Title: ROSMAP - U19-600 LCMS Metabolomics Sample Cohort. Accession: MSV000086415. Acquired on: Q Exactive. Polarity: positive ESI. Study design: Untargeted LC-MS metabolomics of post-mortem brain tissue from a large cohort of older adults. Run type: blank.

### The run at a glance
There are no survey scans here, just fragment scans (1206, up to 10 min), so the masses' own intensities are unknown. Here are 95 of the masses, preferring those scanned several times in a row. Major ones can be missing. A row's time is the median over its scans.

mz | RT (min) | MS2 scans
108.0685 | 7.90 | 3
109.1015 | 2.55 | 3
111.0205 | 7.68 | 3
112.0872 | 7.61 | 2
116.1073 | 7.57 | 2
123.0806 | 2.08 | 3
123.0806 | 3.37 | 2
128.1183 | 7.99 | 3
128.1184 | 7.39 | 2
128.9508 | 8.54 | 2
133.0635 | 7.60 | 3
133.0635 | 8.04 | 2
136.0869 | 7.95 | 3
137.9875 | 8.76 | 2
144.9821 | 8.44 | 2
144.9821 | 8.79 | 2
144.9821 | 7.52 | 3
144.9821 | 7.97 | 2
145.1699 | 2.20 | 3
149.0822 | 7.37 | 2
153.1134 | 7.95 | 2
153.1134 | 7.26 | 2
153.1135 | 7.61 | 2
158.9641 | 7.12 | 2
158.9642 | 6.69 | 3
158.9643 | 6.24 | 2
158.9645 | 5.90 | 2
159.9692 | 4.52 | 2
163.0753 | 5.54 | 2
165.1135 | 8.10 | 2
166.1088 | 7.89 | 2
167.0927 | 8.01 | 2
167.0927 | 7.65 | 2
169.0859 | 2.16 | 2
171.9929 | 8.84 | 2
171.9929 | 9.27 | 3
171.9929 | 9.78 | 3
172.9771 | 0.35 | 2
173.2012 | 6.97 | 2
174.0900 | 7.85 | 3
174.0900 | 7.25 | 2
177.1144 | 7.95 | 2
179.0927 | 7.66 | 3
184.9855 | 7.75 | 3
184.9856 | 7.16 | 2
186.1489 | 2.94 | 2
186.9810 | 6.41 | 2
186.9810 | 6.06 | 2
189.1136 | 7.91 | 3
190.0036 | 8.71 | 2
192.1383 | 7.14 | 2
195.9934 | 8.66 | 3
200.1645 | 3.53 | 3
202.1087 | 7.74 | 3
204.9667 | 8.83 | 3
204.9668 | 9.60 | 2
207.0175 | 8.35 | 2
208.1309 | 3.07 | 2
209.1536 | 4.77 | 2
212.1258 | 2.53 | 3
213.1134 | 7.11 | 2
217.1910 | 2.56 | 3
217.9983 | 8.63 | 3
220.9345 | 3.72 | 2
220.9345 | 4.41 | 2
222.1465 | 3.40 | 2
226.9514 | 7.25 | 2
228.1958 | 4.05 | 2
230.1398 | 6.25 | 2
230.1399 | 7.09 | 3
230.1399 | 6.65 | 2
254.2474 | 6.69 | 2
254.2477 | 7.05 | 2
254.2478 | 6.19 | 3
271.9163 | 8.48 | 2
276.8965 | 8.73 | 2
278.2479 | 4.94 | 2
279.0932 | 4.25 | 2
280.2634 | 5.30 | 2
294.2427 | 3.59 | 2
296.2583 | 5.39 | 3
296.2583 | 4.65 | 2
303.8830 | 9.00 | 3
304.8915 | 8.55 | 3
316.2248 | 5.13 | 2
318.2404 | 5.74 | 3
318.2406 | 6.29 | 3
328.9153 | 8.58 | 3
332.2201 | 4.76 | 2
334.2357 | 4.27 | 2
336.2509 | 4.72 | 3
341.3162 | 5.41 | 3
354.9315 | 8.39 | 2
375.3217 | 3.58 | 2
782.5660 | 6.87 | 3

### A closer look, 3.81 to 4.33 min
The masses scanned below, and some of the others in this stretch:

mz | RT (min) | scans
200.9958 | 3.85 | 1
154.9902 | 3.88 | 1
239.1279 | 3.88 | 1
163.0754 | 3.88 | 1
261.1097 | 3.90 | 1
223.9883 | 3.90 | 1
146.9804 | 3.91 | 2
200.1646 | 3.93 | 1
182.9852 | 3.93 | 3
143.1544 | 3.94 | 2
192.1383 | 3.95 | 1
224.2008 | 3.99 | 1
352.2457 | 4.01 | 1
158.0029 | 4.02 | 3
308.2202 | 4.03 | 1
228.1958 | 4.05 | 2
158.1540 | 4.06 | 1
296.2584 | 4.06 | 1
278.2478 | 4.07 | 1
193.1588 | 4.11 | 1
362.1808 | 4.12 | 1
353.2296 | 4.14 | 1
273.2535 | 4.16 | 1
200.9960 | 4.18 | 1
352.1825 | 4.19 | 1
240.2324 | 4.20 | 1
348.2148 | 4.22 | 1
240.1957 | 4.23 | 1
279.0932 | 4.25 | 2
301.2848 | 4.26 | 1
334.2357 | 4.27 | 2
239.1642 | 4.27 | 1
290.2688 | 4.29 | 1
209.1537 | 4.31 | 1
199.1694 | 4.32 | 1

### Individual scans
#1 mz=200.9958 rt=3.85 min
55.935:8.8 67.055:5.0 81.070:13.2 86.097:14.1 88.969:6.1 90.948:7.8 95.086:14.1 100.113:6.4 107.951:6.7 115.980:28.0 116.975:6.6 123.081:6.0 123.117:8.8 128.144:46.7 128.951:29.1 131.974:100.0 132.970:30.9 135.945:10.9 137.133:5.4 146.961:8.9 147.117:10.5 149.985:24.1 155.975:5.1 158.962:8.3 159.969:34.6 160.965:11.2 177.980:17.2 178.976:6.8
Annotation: Reads as inorganic or metal-containing ion.

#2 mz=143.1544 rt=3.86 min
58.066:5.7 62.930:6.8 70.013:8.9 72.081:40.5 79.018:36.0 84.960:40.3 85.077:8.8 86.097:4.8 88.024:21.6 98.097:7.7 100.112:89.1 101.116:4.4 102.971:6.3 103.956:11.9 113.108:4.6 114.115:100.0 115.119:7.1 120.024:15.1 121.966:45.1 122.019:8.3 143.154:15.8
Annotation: Ion C8H19N2+, likely [M+H]+ of C8H18N2; structure open.
Peak assignments:
- 58.066 C3H8N+
- 72.081 C4H10N+
- 85.077 C4H9N2+
- 86.097 C5H12N+
- 98.097 C6H12N+
- 100.112 C6H14N+
- 113.108 C6H13N2+
- 143.154 C8H19N2+ (precursor)

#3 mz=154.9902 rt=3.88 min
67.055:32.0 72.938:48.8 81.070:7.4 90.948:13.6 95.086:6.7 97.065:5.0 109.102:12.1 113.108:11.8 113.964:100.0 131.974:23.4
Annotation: Reads as iron adduct ion (FeC4H7N2O+).

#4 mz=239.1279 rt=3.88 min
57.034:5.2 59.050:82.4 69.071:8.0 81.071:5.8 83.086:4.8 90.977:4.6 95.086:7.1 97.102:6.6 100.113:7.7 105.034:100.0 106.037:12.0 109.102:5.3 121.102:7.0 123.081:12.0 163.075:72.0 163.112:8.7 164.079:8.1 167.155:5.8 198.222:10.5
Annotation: Ion C13H19O4+, likely [M+H]+ of C13H18O4; structure open.
Peak assignments:
- 57.034 C3H5O+
- 59.050 C3H7O+
- 69.071 C5H9+
- 81.071 C6H9+
- 83.086 C6H11+
- 95.086 C7H11+
- 97.102 C7H13+
- 105.034 C7H5O+
- 109.102 C8H13+
- 121.102 C9H13+
- 123.081 C8H11O+
- 163.075 C10H11O2+
- 163.112 C11H15O+
Structure candidates for C13H18O4 [M+H]+, most likely first:
- 2-[2-(2-methoxyethoxy)ethoxy]-1-phenylethanone, COCCOCCOCC(=O)c1ccccc1, p=0.14
- 1-(2-hydroxypropoxy)propan-2-yl benzoate, CC(O)COCC(C)OC(=O)c1ccccc1, p=0.09
- not listed, p=0.77

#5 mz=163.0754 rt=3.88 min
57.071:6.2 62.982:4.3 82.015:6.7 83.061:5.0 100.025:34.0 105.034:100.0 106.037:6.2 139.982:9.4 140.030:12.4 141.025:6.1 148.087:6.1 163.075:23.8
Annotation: The ion is C10H11O2+. May be an in-source fragment.
Peak assignments:
- 105.034 C7H5O+
- 163.075 C10H11O2+ (precursor)

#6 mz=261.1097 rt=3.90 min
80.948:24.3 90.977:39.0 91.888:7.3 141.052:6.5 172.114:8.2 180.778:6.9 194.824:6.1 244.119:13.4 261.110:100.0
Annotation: Elutes with scan 4, and the two masses fit one molecule, C13H18O4, as [M+H]+ there and [M+Na]+ here. The ion is then C13H18NaO4+.

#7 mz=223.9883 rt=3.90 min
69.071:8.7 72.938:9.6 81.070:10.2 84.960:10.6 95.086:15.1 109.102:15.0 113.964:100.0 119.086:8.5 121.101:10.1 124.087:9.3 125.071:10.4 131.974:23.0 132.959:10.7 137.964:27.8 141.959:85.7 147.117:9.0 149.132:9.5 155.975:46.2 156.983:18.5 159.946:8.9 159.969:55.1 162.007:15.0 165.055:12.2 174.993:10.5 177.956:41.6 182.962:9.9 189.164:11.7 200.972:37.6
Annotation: Reads as inorganic or metal-containing ion.

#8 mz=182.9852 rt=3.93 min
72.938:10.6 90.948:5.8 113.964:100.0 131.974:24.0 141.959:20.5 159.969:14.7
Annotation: Reads as inorganic or metal-containing ion.

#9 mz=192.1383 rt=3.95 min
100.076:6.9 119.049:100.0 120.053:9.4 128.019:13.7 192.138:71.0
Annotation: The ion is C12H18NO+. Class: Benzene and substituted derivatives.
Peak assignments:
- 100.076 C5H10NO+
- 119.049 C8H7O+
- 192.138 C12H18NO+ (precursor)

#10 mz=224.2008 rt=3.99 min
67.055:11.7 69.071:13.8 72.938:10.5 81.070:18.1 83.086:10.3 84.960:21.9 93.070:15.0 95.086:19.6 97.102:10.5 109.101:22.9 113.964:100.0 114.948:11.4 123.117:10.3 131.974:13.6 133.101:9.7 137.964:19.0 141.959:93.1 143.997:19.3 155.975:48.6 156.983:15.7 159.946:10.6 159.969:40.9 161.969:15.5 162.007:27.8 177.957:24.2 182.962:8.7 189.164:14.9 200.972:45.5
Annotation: Tentative composition C14H26NO+. Much of the strong signal is not assigned to this ion.

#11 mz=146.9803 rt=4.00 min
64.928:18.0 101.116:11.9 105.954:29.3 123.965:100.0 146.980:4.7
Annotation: Reads as inorganic or metal-containing ion.

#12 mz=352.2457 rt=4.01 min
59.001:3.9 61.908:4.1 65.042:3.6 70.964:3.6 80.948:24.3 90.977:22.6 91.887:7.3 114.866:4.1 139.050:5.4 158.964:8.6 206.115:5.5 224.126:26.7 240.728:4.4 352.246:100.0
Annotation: The ion is C18H35NNaO4+. Another ion of the same compound would help confirm this.

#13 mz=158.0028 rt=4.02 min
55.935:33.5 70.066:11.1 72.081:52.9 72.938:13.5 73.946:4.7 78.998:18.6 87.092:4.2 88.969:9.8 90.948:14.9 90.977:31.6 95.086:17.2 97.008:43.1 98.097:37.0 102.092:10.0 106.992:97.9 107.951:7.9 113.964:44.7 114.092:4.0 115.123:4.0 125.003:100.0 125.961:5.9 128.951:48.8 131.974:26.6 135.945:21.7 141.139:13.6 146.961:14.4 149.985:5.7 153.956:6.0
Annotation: No confident formula. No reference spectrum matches.

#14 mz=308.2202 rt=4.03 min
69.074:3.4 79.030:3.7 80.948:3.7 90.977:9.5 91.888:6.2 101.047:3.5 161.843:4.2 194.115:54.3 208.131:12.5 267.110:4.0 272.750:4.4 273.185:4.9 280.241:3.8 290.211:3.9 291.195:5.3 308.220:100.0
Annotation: Tentative composition C16H31NNaO3+. This scan alone may not settle the call.
Peak assignments:
- 194.115 C9H17NNaO2+
- 208.131 C10H19NNaO2+
- 290.211 C16H29NNaO2+
- 308.220 C16H31NNaO3+ (precursor)
Structure candidates for C16H31NO3 [M+Na]+, most likely first:
- Gly-C14:0, CCCCCCCCCCCCCC(=O)NCC(=O)O, p=0.13
- not listed, p=0.87

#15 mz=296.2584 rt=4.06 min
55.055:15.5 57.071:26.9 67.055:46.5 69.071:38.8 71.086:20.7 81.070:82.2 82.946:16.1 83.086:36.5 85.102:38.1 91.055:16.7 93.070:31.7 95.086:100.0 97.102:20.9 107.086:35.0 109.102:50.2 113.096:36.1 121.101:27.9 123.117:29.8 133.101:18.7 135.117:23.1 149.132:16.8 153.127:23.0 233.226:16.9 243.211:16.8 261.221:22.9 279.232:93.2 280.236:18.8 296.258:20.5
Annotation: The ion is C18H34NO2+.
Peak assignments:
- 55.055 C4H7+
- 57.071 C4H9+
- 67.055 C5H7+
- 69.071 C5H9+
- 71.086 C5H11+
- 81.070 C6H9+
- 83.086 C6H11+
- 85.102 C6H13+
- 91.055 C7H7+
- 93.070 C7H9+
- 95.086 C7H11+
- 97.102 C7H13+
- 107.086 C8H11+
- 109.102 C8H13+
- 113.096 C7H13O+
- 121.101 C9H13+
- 123.117 C9H15+
- 133.101 C10H13+
- 135.117 C10H15+
- 149.132 C11H17+
- 153.127 C10H17O+
- 233.226 C17H29+
- 243.211 C18H27+
- 261.221 C18H29O+
- 279.232 C18H31O2+
- 296.258 C18H34NO2+ (precursor)

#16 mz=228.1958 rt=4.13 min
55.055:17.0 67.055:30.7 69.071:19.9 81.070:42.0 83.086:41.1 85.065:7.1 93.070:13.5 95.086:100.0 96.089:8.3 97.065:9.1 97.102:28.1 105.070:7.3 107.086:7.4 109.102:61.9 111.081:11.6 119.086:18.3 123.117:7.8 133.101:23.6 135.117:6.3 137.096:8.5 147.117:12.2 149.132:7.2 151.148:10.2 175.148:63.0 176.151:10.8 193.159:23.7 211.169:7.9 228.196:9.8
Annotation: The ion is C13H26NO2+. Class: Fatty Acyls.
Peak assignments:
- 55.055 C4H7+
- 67.055 C5H7+
- 69.071 C5H9+
- 81.070 C6H9+
- 83.086 C6H11+
- 85.065 C5H9O+
- 93.070 C7H9+
- 95.086 C7H11+
- 97.065 C6H9O+
- 97.102 C7H13+
- 105.070 C8H9+
- 107.086 C8H11+
- 109.102 C8H13+
- 111.081 C7H11O+
- 119.086 C9H11+
- 123.117 C9H15+
- 133.101 C10H13+
- 135.117 C10H15+
- 147.117 C11H15+
- 149.132 C11H17+
- 151.148 C11H19+
- 175.148 C13H19+
- 193.159 C13H21O+
- 211.169 C13H23O2+
- 228.196 C13H26NO2+ (precursor)

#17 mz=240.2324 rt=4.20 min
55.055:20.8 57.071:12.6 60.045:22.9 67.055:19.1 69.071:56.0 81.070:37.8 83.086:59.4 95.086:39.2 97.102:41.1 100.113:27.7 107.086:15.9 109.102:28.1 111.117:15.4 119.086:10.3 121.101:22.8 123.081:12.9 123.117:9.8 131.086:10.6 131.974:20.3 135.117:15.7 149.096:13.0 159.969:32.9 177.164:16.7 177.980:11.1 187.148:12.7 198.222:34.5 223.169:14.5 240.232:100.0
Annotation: The ion is C15H30NO+.
Peak assignments:
- 55.055 C4H7+
- 57.071 C4H9+
- 60.045 C2H6NO+
- 67.055 C5H7+
- 69.071 C5H9+
- 81.070 C6H9+
- 83.086 C6H11+
- 95.086 C7H11+
- 97.102 C7H13+
- 100.113 C6H14N+
- 107.086 C8H11+
- 109.102 C8H13+
- 111.117 C8H15+
- 119.086 C9H11+
- 121.101 C9H13+
- 123.081 C8H11O+
- 123.117 C9H15+
- 177.164 C13H21+
- 198.222 C13H28N+
- 240.232 C15H30NO+ (precursor)

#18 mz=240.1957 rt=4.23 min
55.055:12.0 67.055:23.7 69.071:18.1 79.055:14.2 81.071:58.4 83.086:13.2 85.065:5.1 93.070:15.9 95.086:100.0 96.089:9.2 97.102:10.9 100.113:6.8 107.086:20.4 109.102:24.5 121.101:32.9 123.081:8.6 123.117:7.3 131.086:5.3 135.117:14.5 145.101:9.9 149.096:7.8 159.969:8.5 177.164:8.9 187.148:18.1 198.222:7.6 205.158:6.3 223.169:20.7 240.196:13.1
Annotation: The ion is C14H26NO2+.
Peak assignments:
- 55.055 C4H7+
- 67.055 C5H7+
- 69.071 C5H9+
- 79.055 C6H7+
- 81.071 C6H9+
- 83.086 C6H11+
- 85.065 C5H9O+
- 93.070 C7H9+
- 95.086 C7H11+
- 97.102 C7H13+
- 107.086 C8H11+
- 109.102 C8H13+
- 121.101 C9H13+
- 123.081 C8H11O+
- 123.117 C9H15+
- 131.086 C10H11+
- 135.117 C10H15+
- 145.101 C11H13+
- 177.164 C13H21+
- 187.148 C14H19+
- 205.158 C14H21O+
- 223.169 C14H23O2+
- 240.196 C14H26NO2+ (precursor)

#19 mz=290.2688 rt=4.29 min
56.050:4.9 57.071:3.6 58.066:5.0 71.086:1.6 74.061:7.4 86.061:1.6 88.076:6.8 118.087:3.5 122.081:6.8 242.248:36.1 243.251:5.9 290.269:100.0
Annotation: Ion C16H36NO3+, likely [M+H]+ of C16H35NO3; structure open. Class: Organonitrogen compounds.
Peak assignments:
- 56.050 C3H6N+
- 57.071 C4H9+
- 58.066 C3H8N+
- 71.086 C5H11+
- 74.061 C3H8NO+
- 86.061 C4H8NO+
- 88.076 C4H10NO+
- 118.087 C5H12NO2+
- 122.081 C4H12NO3+
- 242.248 C15H32NO+
- 290.269 C16H36NO3+ (precursor)
Structure candidates for C16H35NO3 [M+H]+, most likely first:
- N,N-bis(2-hydroxyethyl)dodecan-1-amine oxide, CCCCCCCCCCCC[N+]([O-])(CCO)CCO, p=0.49
- not listed, p=0.51

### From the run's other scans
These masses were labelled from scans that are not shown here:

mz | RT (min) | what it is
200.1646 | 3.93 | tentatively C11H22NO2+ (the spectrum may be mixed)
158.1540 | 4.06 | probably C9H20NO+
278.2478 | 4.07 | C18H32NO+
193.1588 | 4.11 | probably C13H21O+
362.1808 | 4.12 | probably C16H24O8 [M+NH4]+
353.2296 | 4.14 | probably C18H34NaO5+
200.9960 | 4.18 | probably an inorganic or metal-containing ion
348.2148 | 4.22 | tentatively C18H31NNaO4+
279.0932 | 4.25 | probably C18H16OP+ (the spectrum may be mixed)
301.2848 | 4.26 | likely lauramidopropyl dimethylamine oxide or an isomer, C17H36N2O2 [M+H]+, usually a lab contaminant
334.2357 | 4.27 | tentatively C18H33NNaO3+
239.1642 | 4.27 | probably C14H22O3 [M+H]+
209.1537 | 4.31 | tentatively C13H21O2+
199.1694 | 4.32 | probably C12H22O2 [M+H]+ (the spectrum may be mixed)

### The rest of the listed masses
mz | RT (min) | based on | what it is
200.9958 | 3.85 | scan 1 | probably an inorganic or metal-containing ion
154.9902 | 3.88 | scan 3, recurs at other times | probably an iron adduct ion (perhaps background, or a peak's tail)
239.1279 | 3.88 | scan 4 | probably C13H18O4 [M+H]+
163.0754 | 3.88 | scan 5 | C10H11O2+
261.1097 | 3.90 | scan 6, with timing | probably [M+Na]+ of the molecule that gives 239.1279 (C13H18O4)
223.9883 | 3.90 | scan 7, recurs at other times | probably an inorganic or metal-containing ion (perhaps background, or a peak's tail)
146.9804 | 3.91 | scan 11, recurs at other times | probably an inorganic or metal-containing ion (perhaps background, or a peak's tail)
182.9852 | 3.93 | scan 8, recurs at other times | probably an inorganic or metal-containing ion (perhaps background, or a peak's tail)
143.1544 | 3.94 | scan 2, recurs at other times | probably C8H18N2 [M+H]+ (perhaps background, or a peak's tail)
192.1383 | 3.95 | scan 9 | C12H18NO+
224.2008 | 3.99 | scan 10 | tentatively C14H26NO+ (the spectrum may be mixed)
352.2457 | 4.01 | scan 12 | probably C18H35NNaO4+
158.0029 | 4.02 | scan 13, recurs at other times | no label (perhaps background, or a peak's tail)
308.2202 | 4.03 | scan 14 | tentatively C16H31NNaO3+
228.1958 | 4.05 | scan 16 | C13H26NO2+
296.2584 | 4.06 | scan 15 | C18H34NO2+
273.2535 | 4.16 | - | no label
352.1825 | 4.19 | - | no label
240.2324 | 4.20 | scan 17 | C15H30NO+
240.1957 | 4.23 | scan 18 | C14H26NO2+
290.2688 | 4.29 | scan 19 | probably C16H35NO3 [M+H]+

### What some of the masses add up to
- At 3.88 min, 2 masses probably come from one molecule, C13H18O4: 239.1279 [M+H]+ and 261.1097 [M+Na]+.